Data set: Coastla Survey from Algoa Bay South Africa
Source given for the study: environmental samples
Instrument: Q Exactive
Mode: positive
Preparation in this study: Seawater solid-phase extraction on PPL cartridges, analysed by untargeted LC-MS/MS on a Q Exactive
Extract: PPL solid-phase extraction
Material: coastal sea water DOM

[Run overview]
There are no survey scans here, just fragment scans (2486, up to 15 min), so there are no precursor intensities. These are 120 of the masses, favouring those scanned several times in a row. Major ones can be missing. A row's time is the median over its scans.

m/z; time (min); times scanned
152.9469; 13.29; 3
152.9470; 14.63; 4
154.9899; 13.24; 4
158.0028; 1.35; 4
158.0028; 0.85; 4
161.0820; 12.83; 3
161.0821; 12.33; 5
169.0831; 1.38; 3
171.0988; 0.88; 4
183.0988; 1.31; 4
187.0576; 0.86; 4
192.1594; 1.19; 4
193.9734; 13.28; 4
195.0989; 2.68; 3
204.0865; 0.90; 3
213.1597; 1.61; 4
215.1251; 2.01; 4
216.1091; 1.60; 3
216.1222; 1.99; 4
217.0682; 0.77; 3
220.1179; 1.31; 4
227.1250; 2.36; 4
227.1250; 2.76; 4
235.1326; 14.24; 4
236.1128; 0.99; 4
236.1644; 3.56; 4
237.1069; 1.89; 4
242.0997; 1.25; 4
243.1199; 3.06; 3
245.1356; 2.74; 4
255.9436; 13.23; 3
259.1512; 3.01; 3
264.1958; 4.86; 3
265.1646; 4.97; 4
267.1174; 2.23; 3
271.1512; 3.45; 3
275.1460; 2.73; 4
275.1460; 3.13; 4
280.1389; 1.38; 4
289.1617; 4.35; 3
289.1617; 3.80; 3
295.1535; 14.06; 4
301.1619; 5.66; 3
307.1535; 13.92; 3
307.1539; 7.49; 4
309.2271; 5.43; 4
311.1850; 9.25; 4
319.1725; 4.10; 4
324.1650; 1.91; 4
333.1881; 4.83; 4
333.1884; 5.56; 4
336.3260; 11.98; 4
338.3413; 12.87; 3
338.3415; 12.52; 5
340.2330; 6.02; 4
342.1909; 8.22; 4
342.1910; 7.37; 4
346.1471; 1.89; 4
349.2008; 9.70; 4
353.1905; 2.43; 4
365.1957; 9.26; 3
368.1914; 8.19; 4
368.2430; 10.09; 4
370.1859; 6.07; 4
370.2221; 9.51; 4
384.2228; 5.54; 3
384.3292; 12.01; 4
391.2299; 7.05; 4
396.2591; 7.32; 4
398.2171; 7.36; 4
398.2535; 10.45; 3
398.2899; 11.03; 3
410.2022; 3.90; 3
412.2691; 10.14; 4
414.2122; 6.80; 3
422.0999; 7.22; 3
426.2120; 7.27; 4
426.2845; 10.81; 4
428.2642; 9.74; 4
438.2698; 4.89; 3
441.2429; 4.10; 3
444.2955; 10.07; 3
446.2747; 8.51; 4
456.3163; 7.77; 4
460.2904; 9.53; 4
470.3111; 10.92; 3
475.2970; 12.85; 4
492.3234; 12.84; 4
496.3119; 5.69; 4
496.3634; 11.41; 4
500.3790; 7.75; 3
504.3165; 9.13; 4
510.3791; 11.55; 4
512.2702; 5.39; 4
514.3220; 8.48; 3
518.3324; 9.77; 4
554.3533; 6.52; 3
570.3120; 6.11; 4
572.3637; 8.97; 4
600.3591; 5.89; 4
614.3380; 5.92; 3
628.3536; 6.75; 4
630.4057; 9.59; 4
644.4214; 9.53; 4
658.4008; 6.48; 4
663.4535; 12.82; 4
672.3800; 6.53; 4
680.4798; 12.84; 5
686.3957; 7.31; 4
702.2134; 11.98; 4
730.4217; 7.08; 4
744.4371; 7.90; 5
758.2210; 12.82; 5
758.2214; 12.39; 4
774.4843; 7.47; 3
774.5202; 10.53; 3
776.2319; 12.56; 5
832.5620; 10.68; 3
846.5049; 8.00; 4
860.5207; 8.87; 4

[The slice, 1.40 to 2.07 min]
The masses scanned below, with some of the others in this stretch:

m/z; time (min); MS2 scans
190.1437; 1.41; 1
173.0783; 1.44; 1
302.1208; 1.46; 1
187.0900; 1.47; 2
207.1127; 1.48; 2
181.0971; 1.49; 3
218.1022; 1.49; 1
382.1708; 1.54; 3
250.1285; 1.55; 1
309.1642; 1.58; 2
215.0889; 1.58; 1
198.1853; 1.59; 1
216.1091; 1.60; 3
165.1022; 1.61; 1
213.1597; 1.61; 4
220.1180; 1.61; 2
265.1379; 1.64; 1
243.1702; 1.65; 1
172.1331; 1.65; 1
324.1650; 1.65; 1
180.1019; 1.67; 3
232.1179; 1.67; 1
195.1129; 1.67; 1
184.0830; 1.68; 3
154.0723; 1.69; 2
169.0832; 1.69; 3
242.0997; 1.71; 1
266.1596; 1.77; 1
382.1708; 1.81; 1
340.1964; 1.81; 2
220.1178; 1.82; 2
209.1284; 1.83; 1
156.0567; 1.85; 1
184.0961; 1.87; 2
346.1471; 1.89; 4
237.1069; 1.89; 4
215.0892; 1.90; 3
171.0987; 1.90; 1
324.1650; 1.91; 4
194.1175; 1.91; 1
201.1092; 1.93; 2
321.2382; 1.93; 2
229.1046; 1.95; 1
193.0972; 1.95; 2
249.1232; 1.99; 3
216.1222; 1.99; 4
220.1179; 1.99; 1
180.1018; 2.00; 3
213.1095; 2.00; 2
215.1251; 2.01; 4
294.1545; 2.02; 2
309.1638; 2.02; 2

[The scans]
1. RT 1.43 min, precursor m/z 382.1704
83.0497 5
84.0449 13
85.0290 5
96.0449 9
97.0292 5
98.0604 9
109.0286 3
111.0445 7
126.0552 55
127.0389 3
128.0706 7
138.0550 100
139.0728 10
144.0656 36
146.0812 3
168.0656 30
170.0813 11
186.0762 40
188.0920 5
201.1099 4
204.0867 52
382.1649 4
Likely formula C15H27NO10 ([M+H]+, ion C15H28NO10+). (p = 0.98). Likely class: Organooxygen compounds.
Peak assignments:
- 83.0497 C5H7O+
- 84.0449 C4H6NO+
- 85.0290 C4H5O2+
- 96.0449 C5H6NO+
- 97.0292 C5H5O2+
- 98.0604 C5H8NO+
- 111.0445 C6H7O2+
- 126.0552 C6H8NO2+
- 128.0706 C6H10NO2+
- 138.0550 C7H8NO2+
- 144.0656 C6H10NO3+
- 168.0656 C8H10NO3+
- 170.0813 C8H12NO3+
- 186.0762 C8H12NO4+
- 188.0920 C8H14NO4+
- 204.0867 C8H14NO5+

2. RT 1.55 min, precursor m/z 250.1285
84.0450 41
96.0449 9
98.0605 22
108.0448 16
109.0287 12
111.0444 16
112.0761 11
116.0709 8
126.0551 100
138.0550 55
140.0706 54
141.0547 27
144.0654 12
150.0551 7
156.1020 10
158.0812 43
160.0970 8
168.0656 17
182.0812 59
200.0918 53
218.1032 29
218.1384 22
Likely formula C10H19NO6 ([M+H]+, ion C10H20NO6+). (p = 0.98). Likely class: Organooxygen compounds.
Peak assignments:
- 84.0450 C4H6NO+
- 96.0449 C5H6NO+
- 98.0605 C5H8NO+
- 108.0448 C6H6NO+
- 109.0287 C6H5O2+
- 111.0444 C6H7O2+
- 112.0761 C6H10NO+
- 116.0709 C5H10NO2+
- 126.0551 C6H8NO2+
- 138.0550 C7H8NO2+
- 140.0706 C7H10NO2+
- 141.0547 C7H9O3+
- 144.0654 C6H10NO3+
- 150.0551 C8H8NO2+
- 156.1020 C8H14NO2+ (C2H6O4 lost)
- 158.0812 C7H12NO3+ (C3H8O3 lost)
- 160.0970 C7H14NO3+ (C3H6O3 lost)
- 168.0656 C8H10NO3+
- 182.0812 C9H12NO3+
- 200.0918 C9H14NO4+
- 218.1032 C9H16NO5+ (CH4O lost)

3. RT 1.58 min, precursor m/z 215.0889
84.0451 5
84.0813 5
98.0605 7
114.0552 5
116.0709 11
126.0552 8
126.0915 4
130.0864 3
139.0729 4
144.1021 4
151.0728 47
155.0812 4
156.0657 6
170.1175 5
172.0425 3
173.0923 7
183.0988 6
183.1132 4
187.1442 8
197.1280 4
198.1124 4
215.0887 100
Tentative composition C8H16NaO5+. A better scan would help confirm this.

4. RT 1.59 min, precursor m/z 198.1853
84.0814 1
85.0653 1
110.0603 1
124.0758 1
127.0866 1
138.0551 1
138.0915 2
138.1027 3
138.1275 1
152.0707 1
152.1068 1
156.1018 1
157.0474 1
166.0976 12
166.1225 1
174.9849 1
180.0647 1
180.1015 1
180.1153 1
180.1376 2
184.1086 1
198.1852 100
Tentative composition C12H24NO+. This spectrum alone may not be enough to confirm it.

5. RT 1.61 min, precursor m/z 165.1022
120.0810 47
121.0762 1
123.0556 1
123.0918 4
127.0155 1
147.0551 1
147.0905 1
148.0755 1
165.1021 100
The ion is C9H13N2O+. (p = 1.00).
Peak assignments:
- 120.0810 C8H10N+ (CH3NO lost)
- 123.0918 C7H11N2+ (C2H2O lost)
- 165.1021 C9H13N2O+ (precursor)

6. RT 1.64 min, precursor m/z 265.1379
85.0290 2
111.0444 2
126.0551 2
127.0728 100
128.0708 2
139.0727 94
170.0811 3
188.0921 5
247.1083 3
Tentatively Nc1nc(N)nc(NCNc2nc(N)nc(N)n2)n1 or a related isomer (C7H12N12, [M+H]+). (p = 0.51).
Ranked candidates for C7H12N12 [M+H]+:
- Nc1nc(N)nc(NCNc2nc(N)nc(N)n2)n1: 0.42
- none of these: 0.58

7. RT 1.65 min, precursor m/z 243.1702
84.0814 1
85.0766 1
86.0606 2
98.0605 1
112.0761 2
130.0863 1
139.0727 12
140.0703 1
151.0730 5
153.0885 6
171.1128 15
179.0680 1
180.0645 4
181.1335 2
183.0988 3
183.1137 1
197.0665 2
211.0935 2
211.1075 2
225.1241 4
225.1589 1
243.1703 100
Tentative composition C12H23N2O3+.

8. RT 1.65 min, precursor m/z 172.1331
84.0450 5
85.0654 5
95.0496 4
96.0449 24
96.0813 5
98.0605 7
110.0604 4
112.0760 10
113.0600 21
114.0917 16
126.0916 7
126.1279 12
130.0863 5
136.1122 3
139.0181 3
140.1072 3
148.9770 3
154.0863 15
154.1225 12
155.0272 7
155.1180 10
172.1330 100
Likely formula C9H17NO2 ([M+H]+, ion C9H18NO2+). (p = 0.86).
Peak assignments:
- 84.0450 C4H6NO+ (C5H12O lost)
- 85.0654 C5H9O+ (C4H9NO lost)
- 95.0496 C6H7O+
- 96.0813 C6H10N+ (C3H8O2 lost)
- 98.0605 C5H8NO+ (C4H10O lost)
- 110.0604 C6H8NO+
- 112.0760 C6H10NO+ (C3H8O lost)
- 113.0600 C6H9O2+ (C3H9N lost)
- 114.0917 C6H12NO+ (C3H6O lost)
- 126.0916 C7H12NO+ (C2H6O lost)
- 126.1279 C8H16N+ (CH2O2 lost)
- 130.0863 C6H12NO2+ (C3H6 lost)
- 136.1122 C9H14N+ (2 H2O lost)
- 140.1072 C8H14NO+ (CH4O lost)
- 154.1225 C9H16NO+ (H2O lost)
- 172.1330 C9H18NO2+ (precursor)

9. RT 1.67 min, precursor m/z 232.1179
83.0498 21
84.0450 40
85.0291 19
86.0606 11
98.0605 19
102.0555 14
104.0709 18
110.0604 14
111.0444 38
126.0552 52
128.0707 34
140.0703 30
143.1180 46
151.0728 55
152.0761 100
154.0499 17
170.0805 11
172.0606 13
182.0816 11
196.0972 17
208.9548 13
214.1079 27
The ion is C10H18NO5+. A better scan would help confirm this. (p = 0.97).
Peak assignments:
- 83.0498 C5H7O+
- 84.0450 C4H6NO+
- 85.0291 C4H5O2+
- 86.0606 C4H8NO+
- 98.0605 C5H8NO+
- 102.0555 C4H8NO2+
- 104.0709 C4H10NO2+
- 110.0604 C6H8NO+
- 111.0444 C6H7O2+
- 126.0552 C6H8NO2+
- 128.0707 C6H10NO2+
- 140.0703 C7H10NO2+ (C3H8O3 lost)
- 154.0499 C7H8NO3+
- 170.0805 C8H12NO3+ (C2H6O2 lost)
- 172.0606 C7H10NO4+ (C3H8O lost)
- 182.0816 C9H12NO3+
- 196.0972 C10H14NO3+ (2 H2O lost)
- 214.1079 C10H16NO4+ (H2O lost)

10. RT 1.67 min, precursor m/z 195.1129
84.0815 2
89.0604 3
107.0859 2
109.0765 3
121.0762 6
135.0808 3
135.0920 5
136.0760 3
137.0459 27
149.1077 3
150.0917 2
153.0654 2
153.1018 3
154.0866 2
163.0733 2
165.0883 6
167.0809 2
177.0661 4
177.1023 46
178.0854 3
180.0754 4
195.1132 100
Likely formula C10H14N2O2 ([M+H]+, ion C10H15N2O2+). (p = 0.81).
Peak assignments:
- 109.0765 C6H9N2+ (C4H6O2 lost)
- 121.0762 C7H9N2+ (C3H6O2 lost)
- 135.0808 C9H11O+ (CH4N2O lost)
- 135.0920 C8H11N2+ (C2H4O2 lost)
- 136.0760 C8H10NO+ (C2H5NO lost)
- 149.1077 C9H13N2+ (CH2O2 lost)
- 150.0917 C9H12NO+ (CH3NO lost)
- 153.0654 C7H9N2O2+ (C3H6 lost)
- 153.1018 C8H13N2O+ (C2H2O lost)
- 167.0809 C8H11N2O2+ (C2H4 lost)
- 177.1023 C10H13N2O+ (H2O lost)
- 195.1132 C10H15N2O2+ (precursor)

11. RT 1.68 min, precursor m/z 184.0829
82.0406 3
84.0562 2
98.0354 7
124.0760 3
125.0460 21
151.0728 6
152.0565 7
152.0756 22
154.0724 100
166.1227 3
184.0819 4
The ion is C6H10N5O2+. (p = 0.91).
Peak assignments:
- 98.0354 C3H4N3O+ (C3H6N2O lost)
- 125.0460 C4H5N4O+ (C2H5NO lost)
- 152.0565 C5H6N5O+ (CH4O lost)
- 154.0724 C5H8N5O+ (CH2O lost)
- 184.0819 C6H10N5O2+ (precursor)

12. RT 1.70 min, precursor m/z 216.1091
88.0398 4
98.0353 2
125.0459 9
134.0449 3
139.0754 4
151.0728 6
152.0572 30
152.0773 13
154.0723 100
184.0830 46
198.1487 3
Likely formula C7H13N5O3 ([M+H]+, ion C7H14N5O3+). (p = 0.73).
Peak assignments:
- 125.0459 C4H5N4O+ (C3H9NO2 lost)
- 152.0572 C5H6N5O+
- 154.0723 C5H8N5O+ (C2H6O2 lost)
- 184.0830 C6H10N5O2+ (CH4O lost)

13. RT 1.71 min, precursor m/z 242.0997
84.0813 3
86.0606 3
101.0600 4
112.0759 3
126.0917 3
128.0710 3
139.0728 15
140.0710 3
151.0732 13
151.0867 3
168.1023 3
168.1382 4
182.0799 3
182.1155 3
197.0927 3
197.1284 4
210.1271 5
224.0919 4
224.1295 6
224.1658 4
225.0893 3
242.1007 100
Tentative composition C9H17NNaO5+. (p = 0.69).
Peak assignments:
- 84.0813 C5H10N+
- 86.0606 C4H8NO+
- 101.0600 C5H9O2+
- 112.0759 C6H10NO+
- 126.0917 C7H12NO+
- 128.0710 C6H10NO2+
- 139.0728 C6H12NaO2+
- 140.0710 C7H10NO2+
- 151.0732 C7H12NaO2+ (C2H5NO3 lost)
- 168.1023 C9H14NO2+
- 182.0799 C7H13NNaO3+ (C2H4O2 lost)
- 242.1007 C9H17NNaO5+ (precursor)

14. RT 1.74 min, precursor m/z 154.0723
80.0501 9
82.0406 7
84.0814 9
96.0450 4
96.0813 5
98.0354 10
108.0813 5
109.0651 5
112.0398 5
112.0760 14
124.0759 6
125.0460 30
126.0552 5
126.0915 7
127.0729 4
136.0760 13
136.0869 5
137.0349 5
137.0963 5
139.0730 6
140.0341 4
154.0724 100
Tentative composition C5H8N5O+. Possibly formed in the source.

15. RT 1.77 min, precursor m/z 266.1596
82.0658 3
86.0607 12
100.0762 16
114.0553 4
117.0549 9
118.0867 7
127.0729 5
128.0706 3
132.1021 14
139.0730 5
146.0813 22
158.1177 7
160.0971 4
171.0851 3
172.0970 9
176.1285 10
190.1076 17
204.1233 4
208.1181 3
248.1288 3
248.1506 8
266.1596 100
The ion is C11H24NO6+. (p = 0.96).
Peak assignments:
- 82.0658 C5H8N+
- 86.0607 C4H8NO+
- 100.0762 C5H10NO+
- 114.0553 C5H8NO2+
- 117.0549 C5H9O3+
- 118.0867 C5H12NO2+
- 128.0706 C6H10NO2+
- 132.1021 C6H14NO2+
- 146.0813 C6H12NO3+
- 158.1177 C8H16NO2+
- 160.0971 C7H14NO3+
- 172.0970 C8H14NO3+
- 176.1285 C8H18NO3+ (C3H6O3 lost)
- 190.1076 C8H16NO4+ (C3H8O2 lost)
- 204.1233 C9H18NO4+ (C2H6O2 lost)
- 208.1181 C8H18NO5+ (C3H6O lost)
- 248.1506 C11H22NO5+ (H2O lost)
- 266.1596 C11H24NO6+ (precursor)

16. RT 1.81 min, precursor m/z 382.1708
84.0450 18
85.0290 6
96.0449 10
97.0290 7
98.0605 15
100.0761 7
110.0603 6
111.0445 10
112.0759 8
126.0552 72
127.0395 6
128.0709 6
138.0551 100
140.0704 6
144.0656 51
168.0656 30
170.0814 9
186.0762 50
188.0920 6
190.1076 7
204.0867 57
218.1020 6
Likely formula C15H27NO10 ([M+H]+, ion C15H28NO10+). (p = 0.98). Likely class: Organooxygen compounds.
Peak assignments:
- 84.0450 C4H6NO+
- 85.0290 C4H5O2+
- 96.0449 C5H6NO+
- 97.0290 C5H5O2+
- 98.0605 C5H8NO+
- 100.0761 C5H10NO+
- 110.0603 C6H8NO+
- 111.0445 C6H7O2+
- 112.0759 C6H10NO+
- 126.0552 C6H8NO2+
- 127.0395 C6H7O3+
- 128.0709 C6H10NO2+
- 138.0551 C7H8NO2+
- 140.0704 C7H10NO2+
- 144.0656 C6H10NO3+
- 168.0656 C8H10NO3+
- 170.0814 C8H12NO3+
- 186.0762 C8H12NO4+
- 188.0920 C8H14NO4+
- 190.1076 C8H16NO4+
- 204.0867 C8H14NO5+
- 218.1020 C9H16NO5+

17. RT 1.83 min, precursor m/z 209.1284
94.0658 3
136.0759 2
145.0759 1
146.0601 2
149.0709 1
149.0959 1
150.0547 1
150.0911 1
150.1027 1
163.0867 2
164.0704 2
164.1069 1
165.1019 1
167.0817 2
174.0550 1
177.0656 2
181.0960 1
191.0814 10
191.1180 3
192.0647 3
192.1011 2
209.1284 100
Tentative composition C11H17N2O2+.

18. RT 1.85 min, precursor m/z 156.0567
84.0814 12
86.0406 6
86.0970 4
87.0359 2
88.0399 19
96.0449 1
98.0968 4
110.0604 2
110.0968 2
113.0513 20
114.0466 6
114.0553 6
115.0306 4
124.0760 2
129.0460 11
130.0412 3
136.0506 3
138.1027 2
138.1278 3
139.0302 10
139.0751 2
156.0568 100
Tentative composition C6H7FN3O+. (p = 0.67).
Peak assignments:
- 86.0406 C4H5FN+ (C2H2N2O lost)
- 87.0359 C3H4FN2+ (C3H3NO lost)
- 96.0449 C5H6NO+ (CHFN2 lost)
- 113.0513 C5H6FN2+ (HNCO lost)
- 114.0466 C4H5FN3+ (C2H2O lost)
- 115.0306 C4H4FN2O+ (C2H3N lost)
- 129.0460 C5H6FN2O+ (HCN lost)
- 130.0412 C4H5FN3O+ (C2H2 lost)
- 136.0506 C6H6N3O+ (HF lost)
- 139.0302 C6H4FN2O+ (NH3 lost)
- 156.0568 C6H7FN3O+ (precursor)

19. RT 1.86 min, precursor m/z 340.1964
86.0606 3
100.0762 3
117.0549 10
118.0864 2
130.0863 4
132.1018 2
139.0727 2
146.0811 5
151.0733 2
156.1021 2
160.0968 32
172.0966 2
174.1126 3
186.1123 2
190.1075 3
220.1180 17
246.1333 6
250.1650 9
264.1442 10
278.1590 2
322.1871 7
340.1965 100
The ion is C14H30NO8+. (p = 0.94).
Peak assignments:
- 86.0606 C4H8NO+
- 100.0762 C5H10NO+
- 117.0549 C5H9O3+
- 118.0864 C5H12NO2+
- 130.0863 C6H12NO2+
- 132.1018 C6H14NO2+
- 146.0811 C6H12NO3+
- 156.1021 C8H14NO2+
- 160.0968 C7H14NO3+
- 172.0966 C8H14NO3+
- 174.1126 C8H16NO3+
- 186.1123 C9H16NO3+
- 190.1075 C8H16NO4+
- 220.1180 C9H18NO5+
- 246.1333 C11H20NO5+
- 250.1650 C11H24NO5+ (C3H6O3 lost)
- 264.1442 C11H22NO6+ (C3H8O2 lost)
- 322.1871 C14H28NO7+ (H2O lost)
- 340.1965 C14H30NO8+ (precursor)

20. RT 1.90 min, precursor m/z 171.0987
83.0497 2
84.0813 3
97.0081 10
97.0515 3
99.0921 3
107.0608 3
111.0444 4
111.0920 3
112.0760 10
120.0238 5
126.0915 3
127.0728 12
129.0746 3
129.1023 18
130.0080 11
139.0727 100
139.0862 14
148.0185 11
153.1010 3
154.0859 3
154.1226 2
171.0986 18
Likely formula C5H10N6O ([M+H]+, ion C5H11N6O+). This spectrum alone may not be enough to confirm it. (p = 0.70).
Ranked candidates for C5H10N6O [M+H]+:
- 2-N-(methoxymethyl)-1,3,5-triazine-2,4,6-triamine, COCNc1nc(N)nc(N)n1: 0.33
- none of these: 0.67

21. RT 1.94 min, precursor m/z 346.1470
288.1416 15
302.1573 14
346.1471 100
Likely formula C13H25NO8 ([M+Na]+, ion C13H25NNaO8+). This ion alone may not settle the call. (p = 0.72).
Peak assignments:
- 288.1416 C11H23NNaO6+ (C2H2O2 lost)
- 302.1573 C12H25NNaO6+ (CO2 lost)
- 346.1471 C13H25NNaO8+ (precursor)

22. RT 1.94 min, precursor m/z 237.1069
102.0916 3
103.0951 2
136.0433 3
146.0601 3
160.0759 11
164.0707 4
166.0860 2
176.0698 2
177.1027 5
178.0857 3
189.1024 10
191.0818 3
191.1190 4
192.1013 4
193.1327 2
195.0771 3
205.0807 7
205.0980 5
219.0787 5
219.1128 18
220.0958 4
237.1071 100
The ion is C7H14N6NaO2+. This ion alone may not settle the call.

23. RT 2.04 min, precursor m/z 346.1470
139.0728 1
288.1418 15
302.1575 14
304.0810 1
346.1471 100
Likely formula C13H25NO8 ([M+Na]+, ion C13H25NNaO8+). This ion alone may not settle the call. (p = 0.72).
Peak assignments:
- 139.0728 C6H12NaO2+
- 288.1418 C11H23NNaO6+ (C2H2O2 lost)
- 302.1575 C12H25NNaO6+ (CO2 lost)
- 346.1471 C13H25NNaO8+ (precursor)

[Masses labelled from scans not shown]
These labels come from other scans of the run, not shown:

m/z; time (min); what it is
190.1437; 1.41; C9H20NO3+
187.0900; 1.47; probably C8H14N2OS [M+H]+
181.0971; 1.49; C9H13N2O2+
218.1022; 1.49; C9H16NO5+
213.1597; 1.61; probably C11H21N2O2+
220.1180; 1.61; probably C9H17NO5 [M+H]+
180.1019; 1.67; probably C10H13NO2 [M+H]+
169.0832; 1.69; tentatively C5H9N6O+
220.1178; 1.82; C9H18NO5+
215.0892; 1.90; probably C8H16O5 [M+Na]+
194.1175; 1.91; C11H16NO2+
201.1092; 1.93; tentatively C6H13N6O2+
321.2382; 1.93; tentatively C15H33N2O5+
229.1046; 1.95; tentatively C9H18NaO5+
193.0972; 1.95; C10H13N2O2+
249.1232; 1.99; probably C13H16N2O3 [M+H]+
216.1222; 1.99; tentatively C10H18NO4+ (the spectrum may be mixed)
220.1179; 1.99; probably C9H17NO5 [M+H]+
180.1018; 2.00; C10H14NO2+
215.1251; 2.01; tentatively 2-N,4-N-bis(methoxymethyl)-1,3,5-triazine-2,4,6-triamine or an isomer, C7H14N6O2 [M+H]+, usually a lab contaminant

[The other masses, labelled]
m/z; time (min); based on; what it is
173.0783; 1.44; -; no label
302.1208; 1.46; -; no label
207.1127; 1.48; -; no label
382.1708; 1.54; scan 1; probably C15H27NO10 [M+H]+
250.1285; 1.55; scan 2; probably C10H19NO6 [M+H]+
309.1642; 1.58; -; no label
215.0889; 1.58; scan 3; tentatively C8H16NaO5+
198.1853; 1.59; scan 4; tentatively C12H24NO+
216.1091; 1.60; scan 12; probably C7H13N5O3 [M+H]+
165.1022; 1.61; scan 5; C9H13N2O+
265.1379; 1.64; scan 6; tentatively Nc1nc(N)nc(NCNc2nc(N)nc(N)n2)n1 or an isomer, C7H12N12 [M+H]+, usually a lab contaminant
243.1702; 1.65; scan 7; tentatively C12H23N2O3+
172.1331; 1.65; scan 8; probably C9H17NO2 [M+H]+
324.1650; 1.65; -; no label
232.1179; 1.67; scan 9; probably C10H18NO5+
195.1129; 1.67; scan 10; probably C10H14N2O2 [M+H]+
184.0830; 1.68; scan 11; C6H10N5O2+
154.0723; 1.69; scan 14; tentatively C5H8N5O+
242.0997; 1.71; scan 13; tentatively C9H17NNaO5+
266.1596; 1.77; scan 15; C11H24NO6+
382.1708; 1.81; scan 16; probably C15H27NO10 [M+H]+
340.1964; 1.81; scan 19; C14H30NO8+
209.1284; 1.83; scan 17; tentatively C11H17N2O2+
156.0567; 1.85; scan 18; tentatively C6H7FN3O+
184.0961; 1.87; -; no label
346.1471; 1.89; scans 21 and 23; probably C13H25NO8 [M+Na]+
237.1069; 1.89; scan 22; probably C7H14N6NaO2+
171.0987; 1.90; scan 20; probably C5H10N6O [M+H]+
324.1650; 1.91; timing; probably [M+H]+ of the molecule that gives 346.1471 (C13H25NO8)
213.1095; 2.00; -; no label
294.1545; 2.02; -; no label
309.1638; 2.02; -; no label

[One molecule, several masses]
- At 1.89 min, 2 masses probably come from one molecule, C13H25NO8: 346.1471 [M+Na]+ and 324.1650 [M+H]+.